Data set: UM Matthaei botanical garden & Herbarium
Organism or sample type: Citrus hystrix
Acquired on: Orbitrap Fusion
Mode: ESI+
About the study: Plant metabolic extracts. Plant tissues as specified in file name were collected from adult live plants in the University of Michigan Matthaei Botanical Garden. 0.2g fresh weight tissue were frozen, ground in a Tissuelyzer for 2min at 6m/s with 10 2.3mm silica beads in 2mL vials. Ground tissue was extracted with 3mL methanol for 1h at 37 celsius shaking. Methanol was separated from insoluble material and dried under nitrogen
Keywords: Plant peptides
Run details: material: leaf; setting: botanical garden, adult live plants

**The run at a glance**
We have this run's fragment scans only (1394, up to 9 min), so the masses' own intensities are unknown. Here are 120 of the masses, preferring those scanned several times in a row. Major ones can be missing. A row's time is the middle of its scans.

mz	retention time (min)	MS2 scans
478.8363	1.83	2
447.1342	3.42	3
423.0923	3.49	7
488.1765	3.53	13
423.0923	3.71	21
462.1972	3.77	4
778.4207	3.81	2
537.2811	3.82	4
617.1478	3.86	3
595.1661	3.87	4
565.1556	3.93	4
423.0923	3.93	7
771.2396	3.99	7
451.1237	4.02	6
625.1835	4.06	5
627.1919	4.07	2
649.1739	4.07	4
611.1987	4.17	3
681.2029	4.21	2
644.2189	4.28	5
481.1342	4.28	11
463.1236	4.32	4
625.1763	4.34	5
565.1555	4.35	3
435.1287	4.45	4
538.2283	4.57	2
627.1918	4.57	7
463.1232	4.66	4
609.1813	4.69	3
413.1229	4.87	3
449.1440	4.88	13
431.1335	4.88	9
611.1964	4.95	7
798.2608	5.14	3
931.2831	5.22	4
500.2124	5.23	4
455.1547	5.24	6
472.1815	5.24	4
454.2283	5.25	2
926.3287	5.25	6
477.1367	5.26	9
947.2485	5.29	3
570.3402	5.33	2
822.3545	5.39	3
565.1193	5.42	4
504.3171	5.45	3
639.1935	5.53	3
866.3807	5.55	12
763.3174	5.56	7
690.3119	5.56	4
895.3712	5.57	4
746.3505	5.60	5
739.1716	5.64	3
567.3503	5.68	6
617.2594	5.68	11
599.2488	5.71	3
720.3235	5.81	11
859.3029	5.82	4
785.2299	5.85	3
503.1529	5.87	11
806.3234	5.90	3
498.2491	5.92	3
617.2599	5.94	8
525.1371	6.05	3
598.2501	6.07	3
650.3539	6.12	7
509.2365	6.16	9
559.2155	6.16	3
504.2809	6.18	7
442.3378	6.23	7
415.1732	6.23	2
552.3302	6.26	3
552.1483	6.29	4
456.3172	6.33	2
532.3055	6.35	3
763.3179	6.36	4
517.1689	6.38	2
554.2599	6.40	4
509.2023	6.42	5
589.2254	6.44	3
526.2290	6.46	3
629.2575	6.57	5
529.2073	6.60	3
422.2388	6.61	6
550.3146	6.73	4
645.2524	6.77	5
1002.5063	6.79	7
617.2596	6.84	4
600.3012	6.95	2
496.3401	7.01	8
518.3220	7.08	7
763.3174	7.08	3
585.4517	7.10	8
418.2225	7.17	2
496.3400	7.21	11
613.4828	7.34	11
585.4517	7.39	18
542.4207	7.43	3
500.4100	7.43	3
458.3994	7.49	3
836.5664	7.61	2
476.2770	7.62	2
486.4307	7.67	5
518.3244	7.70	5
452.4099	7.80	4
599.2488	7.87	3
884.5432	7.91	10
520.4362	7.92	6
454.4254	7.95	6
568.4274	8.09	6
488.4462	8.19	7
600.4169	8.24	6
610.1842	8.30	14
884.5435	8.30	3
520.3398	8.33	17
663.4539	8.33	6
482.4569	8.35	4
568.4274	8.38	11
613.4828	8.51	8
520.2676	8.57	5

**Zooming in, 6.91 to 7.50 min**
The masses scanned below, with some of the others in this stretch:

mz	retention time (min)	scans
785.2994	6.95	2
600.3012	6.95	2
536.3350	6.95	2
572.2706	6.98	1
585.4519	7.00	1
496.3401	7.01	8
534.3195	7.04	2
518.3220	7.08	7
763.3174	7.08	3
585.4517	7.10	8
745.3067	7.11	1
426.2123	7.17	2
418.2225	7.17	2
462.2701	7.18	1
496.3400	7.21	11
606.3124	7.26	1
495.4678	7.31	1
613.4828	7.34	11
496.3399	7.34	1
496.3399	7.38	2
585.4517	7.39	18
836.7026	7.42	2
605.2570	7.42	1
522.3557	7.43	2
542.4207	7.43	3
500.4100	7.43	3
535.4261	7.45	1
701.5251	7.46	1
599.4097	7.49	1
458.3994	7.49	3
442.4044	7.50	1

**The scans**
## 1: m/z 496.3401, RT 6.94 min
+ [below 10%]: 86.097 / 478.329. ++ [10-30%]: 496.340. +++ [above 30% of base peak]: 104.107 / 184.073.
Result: LPC 16:0, C24H50NO7P, [M+H]+; lysophosphatidylcholine by its class-specific fragments. The spectrum gives chain length, not branching or attachment site.
Peak formulas, by exact mass: 86.097 C5H12N+ | 104.107 C5H14NO+ | 184.073 C5H15NO4P+ | 478.329 C24H49NO6P+ loss of H2O | 496.340 C24H51NO7P+ precursor

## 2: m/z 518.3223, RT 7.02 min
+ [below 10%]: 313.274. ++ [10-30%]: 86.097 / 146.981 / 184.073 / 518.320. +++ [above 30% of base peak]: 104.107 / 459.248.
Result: Appears at about the same time as scan 1, and the two masses fit one molecule, C24H50NO7P, as [M+H]+ there and [M+Na]+ here. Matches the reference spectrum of LPC 16:0: C24H50NO7P, ion [M+Na]+. Belongs to lysophosphatidylcholine.
Peak formulas, by exact mass: 86.097 C5H12N+ | 104.107 C5H14NO+ | 146.981 C2H5NaO4P+ | 313.274 C19H37O3+ | 459.248 C21H41NaO7P+ loss of C3H9N | 518.320 C24H50NNaO7P+ precursor

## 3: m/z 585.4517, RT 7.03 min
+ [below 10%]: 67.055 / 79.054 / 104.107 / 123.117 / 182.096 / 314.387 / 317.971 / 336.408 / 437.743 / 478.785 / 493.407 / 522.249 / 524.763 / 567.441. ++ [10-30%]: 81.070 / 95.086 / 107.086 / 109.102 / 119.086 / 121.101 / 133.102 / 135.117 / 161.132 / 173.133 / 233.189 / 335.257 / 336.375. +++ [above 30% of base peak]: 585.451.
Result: Composition C37H61O5+; not identified further.
Peak formulas, by exact mass: 67.055 C5H7+ | 79.054 C6H7+ | 81.070 C6H9+ | 95.086 C7H11+ | 107.086 C8H11+ | 109.102 C8H13+ | 119.086 C9H11+ | 121.101 C9H13+ | 123.117 C9H15+ | 133.102 C10H13+ | 135.117 C10H15+ | 161.132 C12H17+ | 173.133 C13H17+ | 567.441 C37H59O4+ loss of H2O | 585.451 C37H61O5+ precursor

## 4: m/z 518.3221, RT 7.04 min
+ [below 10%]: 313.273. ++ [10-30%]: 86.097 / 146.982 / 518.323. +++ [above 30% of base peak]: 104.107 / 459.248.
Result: Appears at about the same time as scan 1, and together they fit one molecule, C24H50NO7P, as [M+H]+ there and [M+Na]+ here. [M+Na]+ of LPC 16:0, C24H50NO7P; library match, given at the level the spectrum supports. (lysophosphatidylcholine).
Peak formulas, by exact mass: 86.097 C5H12N+ | 104.107 C5H14NO+ | 146.982 C2H5NaO4P+ | 459.248 C21H41NaO7P+ loss of C3H9N | 518.323 C24H50NNaO7P+ precursor

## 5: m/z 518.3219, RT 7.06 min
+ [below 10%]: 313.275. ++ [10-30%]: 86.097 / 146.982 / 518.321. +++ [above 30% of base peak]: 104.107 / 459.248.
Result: Comes out with scan 1, and the two masses fit one molecule, C24H50NO7P, as [M+H]+ there and [M+Na]+ here. LPC 16:0, C24H50NO7P, [M+Na]+ (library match). Class: lysophosphatidylcholine.
Peak formulas, by exact mass: 86.097 C5H12N+ | 104.107 C5H14NO+ | 146.982 C2H5NaO4P+ | 313.275 C19H37O3+ | 459.248 C21H41NaO7P+ loss of C3H9N | 518.321 C24H50NNaO7P+ precursor

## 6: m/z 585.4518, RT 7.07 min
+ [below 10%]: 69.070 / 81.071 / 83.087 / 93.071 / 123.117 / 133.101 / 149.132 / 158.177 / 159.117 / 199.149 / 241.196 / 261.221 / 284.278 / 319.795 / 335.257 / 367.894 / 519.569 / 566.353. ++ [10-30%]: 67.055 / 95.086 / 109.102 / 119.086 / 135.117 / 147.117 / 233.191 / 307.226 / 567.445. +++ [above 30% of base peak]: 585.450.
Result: Composition C37H61O5+; not identified further.
Peak formulas, by exact mass: 67.055 C5H7+ | 69.070 C5H9+ | 81.071 C6H9+ | 93.071 C7H9+ | 95.086 C7H11+ | 109.102 C8H13+ | 119.086 C9H11+ | 123.117 C9H15+ | 133.101 C10H13+ | 135.117 C10H15+ | 147.117 C11H15+ | 149.132 C11H17+ | 159.117 C12H15+ | 199.149 C15H19+ | 233.191 C16H25O+ | 261.221 C18H29O+ | 335.257 C21H35O3+ | 585.450 C37H61O5+ precursor

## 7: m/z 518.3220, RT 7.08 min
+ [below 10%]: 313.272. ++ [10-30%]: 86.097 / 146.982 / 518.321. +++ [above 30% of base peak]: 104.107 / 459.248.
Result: Appears at about the same time as scan 1, and the two masses fit one molecule, C24H50NO7P, as [M+H]+ there and [M+Na]+ here. [M+Na]+ of LPC 16:0, C24H50NO7P; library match, given at the level the spectrum supports.
Peak formulas, by exact mass: 86.097 C5H12N+ | 104.107 C5H14NO+ | 146.982 C2H5NaO4P+ | 459.248 C21H41NaO7P+ loss of C3H9N | 518.321 C24H50NNaO7P+ precursor

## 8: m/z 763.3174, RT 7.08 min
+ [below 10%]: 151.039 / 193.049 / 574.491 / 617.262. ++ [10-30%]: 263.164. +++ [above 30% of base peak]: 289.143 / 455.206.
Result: Ion C38H51O16+, likely [M+H]+ of C38H50O16; structure open.
Peak formulas, by exact mass: 151.039 C8H7O3+ | 193.049 C10H9O4+ | 263.164 C16H23O3+ | 289.143 C17H21O4+ | 455.206 C26H31O7+ | 617.262 C32H41O12+

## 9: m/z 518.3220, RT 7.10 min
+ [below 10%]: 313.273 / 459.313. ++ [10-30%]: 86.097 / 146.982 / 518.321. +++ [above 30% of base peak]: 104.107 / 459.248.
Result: Appears at about the same time as scan 1, and the two masses fit one molecule, C24H50NO7P, as [M+H]+ there and [M+Na]+ here. Lipid LPC 16:0 (C24H50NO7P, [M+Na]+), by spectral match. Belongs to lysophosphatidylcholine.
Peak formulas, by exact mass: 86.097 C5H12N+ | 104.107 C5H14NO+ | 146.982 C2H5NaO4P+ | 313.273 C19H37O3+ | 459.248 C21H41NaO7P+ loss of C3H9N | 518.321 C24H50NNaO7P+ precursor

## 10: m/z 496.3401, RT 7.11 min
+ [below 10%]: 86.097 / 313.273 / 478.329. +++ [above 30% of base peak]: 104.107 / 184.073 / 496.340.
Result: LPC 16:0, C24H50NO7P, [M+H]+; lysophosphatidylcholine by its class-specific fragments.
Peak formulas, by exact mass: 86.097 C5H12N+ | 104.107 C5H14NO+ | 184.073 C5H15NO4P+ | 478.329 C24H49NO6P+ loss of H2O | 496.340 C24H51NO7P+ precursor

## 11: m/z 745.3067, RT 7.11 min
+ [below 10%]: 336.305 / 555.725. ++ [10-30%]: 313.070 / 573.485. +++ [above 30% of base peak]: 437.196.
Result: Tentative composition C38H49O15+. Another ion of the same compound would help confirm this.
Peak formulas, by exact mass: 313.070 C17H13O6+ | 437.196 C26H29O6+

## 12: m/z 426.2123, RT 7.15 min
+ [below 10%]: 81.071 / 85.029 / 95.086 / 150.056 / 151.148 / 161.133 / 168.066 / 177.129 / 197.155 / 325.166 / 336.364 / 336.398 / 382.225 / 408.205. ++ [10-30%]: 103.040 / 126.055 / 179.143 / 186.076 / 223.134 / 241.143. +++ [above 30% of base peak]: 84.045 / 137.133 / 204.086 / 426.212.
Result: C21H32NO8+ fits the precursor's mass; [M+H]+ of C21H31NO8. Structure not assigned.
Peak formulas, by exact mass: 81.071 C6H9+ | 84.045 C4H6NO+ | 95.086 C7H11+ | 103.040 C4H7O3+ | 126.055 C6H8NO2+ | 137.133 C10H17+ | 150.056 C8H8NO2+ | 161.133 C12H17+ | 168.066 C8H10NO3+ | 179.143 C12H19O+ | 186.076 C8H12NO4+ | 204.086 C8H14NO5+ | 223.134 C13H19O3+ | 241.143 C13H21O4+ | 325.166 C17H25O6+ | 426.212 C21H32NO8+ precursor

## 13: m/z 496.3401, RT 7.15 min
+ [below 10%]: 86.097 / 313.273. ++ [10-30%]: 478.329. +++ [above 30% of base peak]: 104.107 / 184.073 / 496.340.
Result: Fragments are those of a lysophosphatidylcholine. Mass fits LPC 16:0, C24H50NO7P, as [M+H]+.
Peak formulas, by exact mass: 86.097 C5H12N+ | 104.107 C5H14NO+ | 184.073 C5H15NO4P+ | 478.329 C24H49NO6P+ loss of H2O | 496.340 C24H51NO7P+ precursor

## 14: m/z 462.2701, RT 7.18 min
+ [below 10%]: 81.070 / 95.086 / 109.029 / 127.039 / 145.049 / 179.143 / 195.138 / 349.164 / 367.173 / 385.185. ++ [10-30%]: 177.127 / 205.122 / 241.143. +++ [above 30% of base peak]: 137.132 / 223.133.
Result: Tentative composition C22H40NO9+.
Peak formulas, by exact mass: 81.070 C6H9+ | 95.086 C7H11+ | 127.039 C6H7O3+ | 137.132 C10H17+ | 177.127 C12H17O+ | 179.143 C12H19O+ | 195.138 C12H19O2+ | 205.122 C13H17O2+ | 223.133 C13H19O3+ | 241.143 C13H21O4+

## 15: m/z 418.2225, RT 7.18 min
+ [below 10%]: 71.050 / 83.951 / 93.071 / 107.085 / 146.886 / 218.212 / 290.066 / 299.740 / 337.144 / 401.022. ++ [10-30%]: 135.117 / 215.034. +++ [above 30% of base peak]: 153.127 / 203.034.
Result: Ion C23H32NO6+, likely [M+NH4]+ of C23H28O6; structure open. Likely class: Coumarins and derivatives.
Peak formulas, by exact mass: 71.050 C4H7O+ | 93.071 C7H9+ | 135.117 C10H15+ | 153.127 C10H17O+ | 203.034 C11H7O4+ | 215.034 C12H7O4+ | 290.066 C14H12NO6+ | 337.144 C21H21O4+
Possible structures for C23H28O6 [M+NH4]+ (probability): CCOC(C)(C)C(O)CCC(C)=CCOc1c2ccoc2cc2oc(=O)ccc12 0.09 | CCOC(C)(C)C(O)CCC(C)=CCOc1c2occc2cc2ccc(=O)oc12 (in silico) 0.05 | CCOC(CCC(C)=CCOc1c2occc2cc2ccc(=O)oc12)C(C)(C)O 0.04 | other 0.82

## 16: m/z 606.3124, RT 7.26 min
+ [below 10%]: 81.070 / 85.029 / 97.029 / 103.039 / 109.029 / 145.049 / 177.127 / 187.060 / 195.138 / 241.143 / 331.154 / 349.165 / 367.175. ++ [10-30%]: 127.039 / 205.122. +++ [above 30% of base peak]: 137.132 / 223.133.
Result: Tentative composition C28H48NO13+.
Peak formulas, by exact mass: 81.070 C6H9+ | 85.029 C4H5O2+ | 97.029 C5H5O2+ | 103.039 C4H7O3+ | 109.029 C6H5O2+ | 127.039 C6H7O3+ | 137.132 C10H17+ | 145.049 C6H9O4+ | 177.127 C12H17O+ | 187.060 C8H11O5+ | 205.122 C13H17O2+ | 223.133 C13H19O3+ | 367.175 C19H27O7+

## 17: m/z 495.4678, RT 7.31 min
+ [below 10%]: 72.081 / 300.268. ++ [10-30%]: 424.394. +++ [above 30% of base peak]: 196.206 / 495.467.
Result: Tentative composition C34H59N2+.
Peak formulas, by exact mass: 72.081 C4H10N+ | 196.206 C13H26N+ | 300.268 C21H34N+ | 424.394 C30H50N+ loss of C4H9N | 495.467 C34H59N2+ precursor

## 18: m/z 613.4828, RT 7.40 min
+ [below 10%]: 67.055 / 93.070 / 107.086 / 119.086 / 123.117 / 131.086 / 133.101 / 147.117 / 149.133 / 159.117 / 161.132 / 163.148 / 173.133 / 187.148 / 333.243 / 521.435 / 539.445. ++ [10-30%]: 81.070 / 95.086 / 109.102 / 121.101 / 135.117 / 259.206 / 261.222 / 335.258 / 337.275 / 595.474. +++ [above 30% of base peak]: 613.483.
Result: Composition C39H65O5+; not identified further. Likely class: Glycerolipids.
Peak formulas, by exact mass: 67.055 C5H7+ | 81.070 C6H9+ | 93.070 C7H9+ | 95.086 C7H11+ | 107.086 C8H11+ | 109.102 C8H13+ | 119.086 C9H11+ | 121.101 C9H13+ | 123.117 C9H15+ | 131.086 C10H11+ | 133.101 C10H13+ | 135.117 C10H15+ | 147.117 C11H15+ | 149.133 C11H17+ | 159.117 C12H15+ | 161.132 C12H17+ | 163.148 C12H19+ | 173.133 C13H17+ | 187.148 C14H19+ | 259.206 C18H27O+ | 261.222 C18H29O+ | 333.243 C21H33O3+ | 335.258 C21H35O3+ | 337.275 C21H37O3+ | 521.435 C36H57O2+ loss of C3H8O3 | 539.445 C36H59O3+ loss of C3H6O2 | 595.474 C39H63O4+ loss of H2O | 613.483 C39H65O5+ precursor

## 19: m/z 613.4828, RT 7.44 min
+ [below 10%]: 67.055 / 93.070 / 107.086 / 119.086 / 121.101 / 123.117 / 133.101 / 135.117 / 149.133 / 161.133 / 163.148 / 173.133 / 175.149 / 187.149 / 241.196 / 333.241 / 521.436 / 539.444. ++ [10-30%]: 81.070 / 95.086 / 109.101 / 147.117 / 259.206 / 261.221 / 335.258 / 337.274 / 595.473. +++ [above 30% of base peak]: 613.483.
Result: Composition C39H65O5+; not identified further.
Peak formulas, by exact mass: 67.055 C5H7+ | 81.070 C6H9+ | 93.070 C7H9+ | 95.086 C7H11+ | 107.086 C8H11+ | 109.101 C8H13+ | 119.086 C9H11+ | 121.101 C9H13+ | 123.117 C9H15+ | 133.101 C10H13+ | 135.117 C10H15+ | 147.117 C11H15+ | 149.133 C11H17+ | 161.133 C12H17+ | 163.148 C12H19+ | 173.133 C13H17+ | 175.149 C13H19+ | 187.149 C14H19+ | 241.196 C18H25+ | 259.206 C18H27O+ | 261.221 C18H29O+ | 335.258 C21H35O3+ | 337.274 C21H37O3+ | 521.436 C36H57O2+ loss of C3H8O3 | 595.473 C39H63O4+ loss of H2O | 613.483 C39H65O5+ precursor

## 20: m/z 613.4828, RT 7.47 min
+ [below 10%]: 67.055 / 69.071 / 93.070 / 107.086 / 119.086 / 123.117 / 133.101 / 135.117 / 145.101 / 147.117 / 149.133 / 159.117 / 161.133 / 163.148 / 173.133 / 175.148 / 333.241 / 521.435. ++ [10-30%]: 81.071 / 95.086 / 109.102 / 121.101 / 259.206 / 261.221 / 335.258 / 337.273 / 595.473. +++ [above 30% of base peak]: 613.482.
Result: Ion C39H65O5+, likely [M+H]+ of C39H64O5; structure open. Likely class: Glycerolipids.
Peak formulas, by exact mass: 67.055 C5H7+ | 69.071 C5H9+ | 81.071 C6H9+ | 93.070 C7H9+ | 95.086 C7H11+ | 107.086 C8H11+ | 109.102 C8H13+ | 119.086 C9H11+ | 121.101 C9H13+ | 123.117 C9H15+ | 133.101 C10H13+ | 135.117 C10H15+ | 145.101 C11H13+ | 147.117 C11H15+ | 149.133 C11H17+ | 159.117 C12H15+ | 161.133 C12H17+ | 163.148 C12H19+ | 173.133 C13H17+ | 175.148 C13H19+ | 259.206 C18H27O+ | 261.221 C18H29O+ | 335.258 C21H35O3+ | 337.273 C21H37O3+ | 521.435 C36H57O2+ loss of C3H8O3 | 595.473 C39H63O4+ loss of H2O | 613.482 C39H65O5+ precursor

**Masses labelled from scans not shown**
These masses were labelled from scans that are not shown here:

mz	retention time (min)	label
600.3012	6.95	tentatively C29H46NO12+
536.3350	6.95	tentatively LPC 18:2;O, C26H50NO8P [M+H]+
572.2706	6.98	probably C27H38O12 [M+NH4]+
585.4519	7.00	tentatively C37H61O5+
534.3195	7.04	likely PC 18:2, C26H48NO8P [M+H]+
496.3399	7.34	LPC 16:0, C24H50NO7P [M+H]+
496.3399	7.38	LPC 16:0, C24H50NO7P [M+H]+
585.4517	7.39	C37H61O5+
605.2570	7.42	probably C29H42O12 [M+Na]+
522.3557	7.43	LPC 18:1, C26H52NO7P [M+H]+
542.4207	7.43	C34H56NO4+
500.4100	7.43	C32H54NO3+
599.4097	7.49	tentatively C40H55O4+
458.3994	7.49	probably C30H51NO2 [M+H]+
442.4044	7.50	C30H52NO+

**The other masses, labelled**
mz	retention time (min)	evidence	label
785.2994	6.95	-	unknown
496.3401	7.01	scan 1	LPC 16:0, C24H50NO7P [M+H]+
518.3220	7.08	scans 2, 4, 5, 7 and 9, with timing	probably [M+Na]+ of the molecule that gives 496.3401 (LPC 16:0)
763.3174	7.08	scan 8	probably C38H50O16 [M+H]+
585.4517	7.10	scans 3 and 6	C37H61O5+
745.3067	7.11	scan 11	tentatively C38H49O15+
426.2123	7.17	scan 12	probably C21H31NO8 [M+H]+
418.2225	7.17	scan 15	probably C23H28O6 [M+NH4]+
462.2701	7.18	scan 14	tentatively C22H40NO9+
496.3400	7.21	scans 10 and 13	LPC 16:0, C24H50NO7P [M+H]+
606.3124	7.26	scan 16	tentatively C28H48NO13+
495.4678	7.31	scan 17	tentatively C34H59N2+
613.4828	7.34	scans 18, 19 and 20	probably C39H64O5 [M+H]+
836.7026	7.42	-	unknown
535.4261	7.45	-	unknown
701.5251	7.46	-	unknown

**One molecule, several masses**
- At 7.01 min, 2 masses probably come from one molecule, LPC 16:0 (C24H50NO7P): 496.3401 [M+H]+ and 518.3220 [M+Na]+.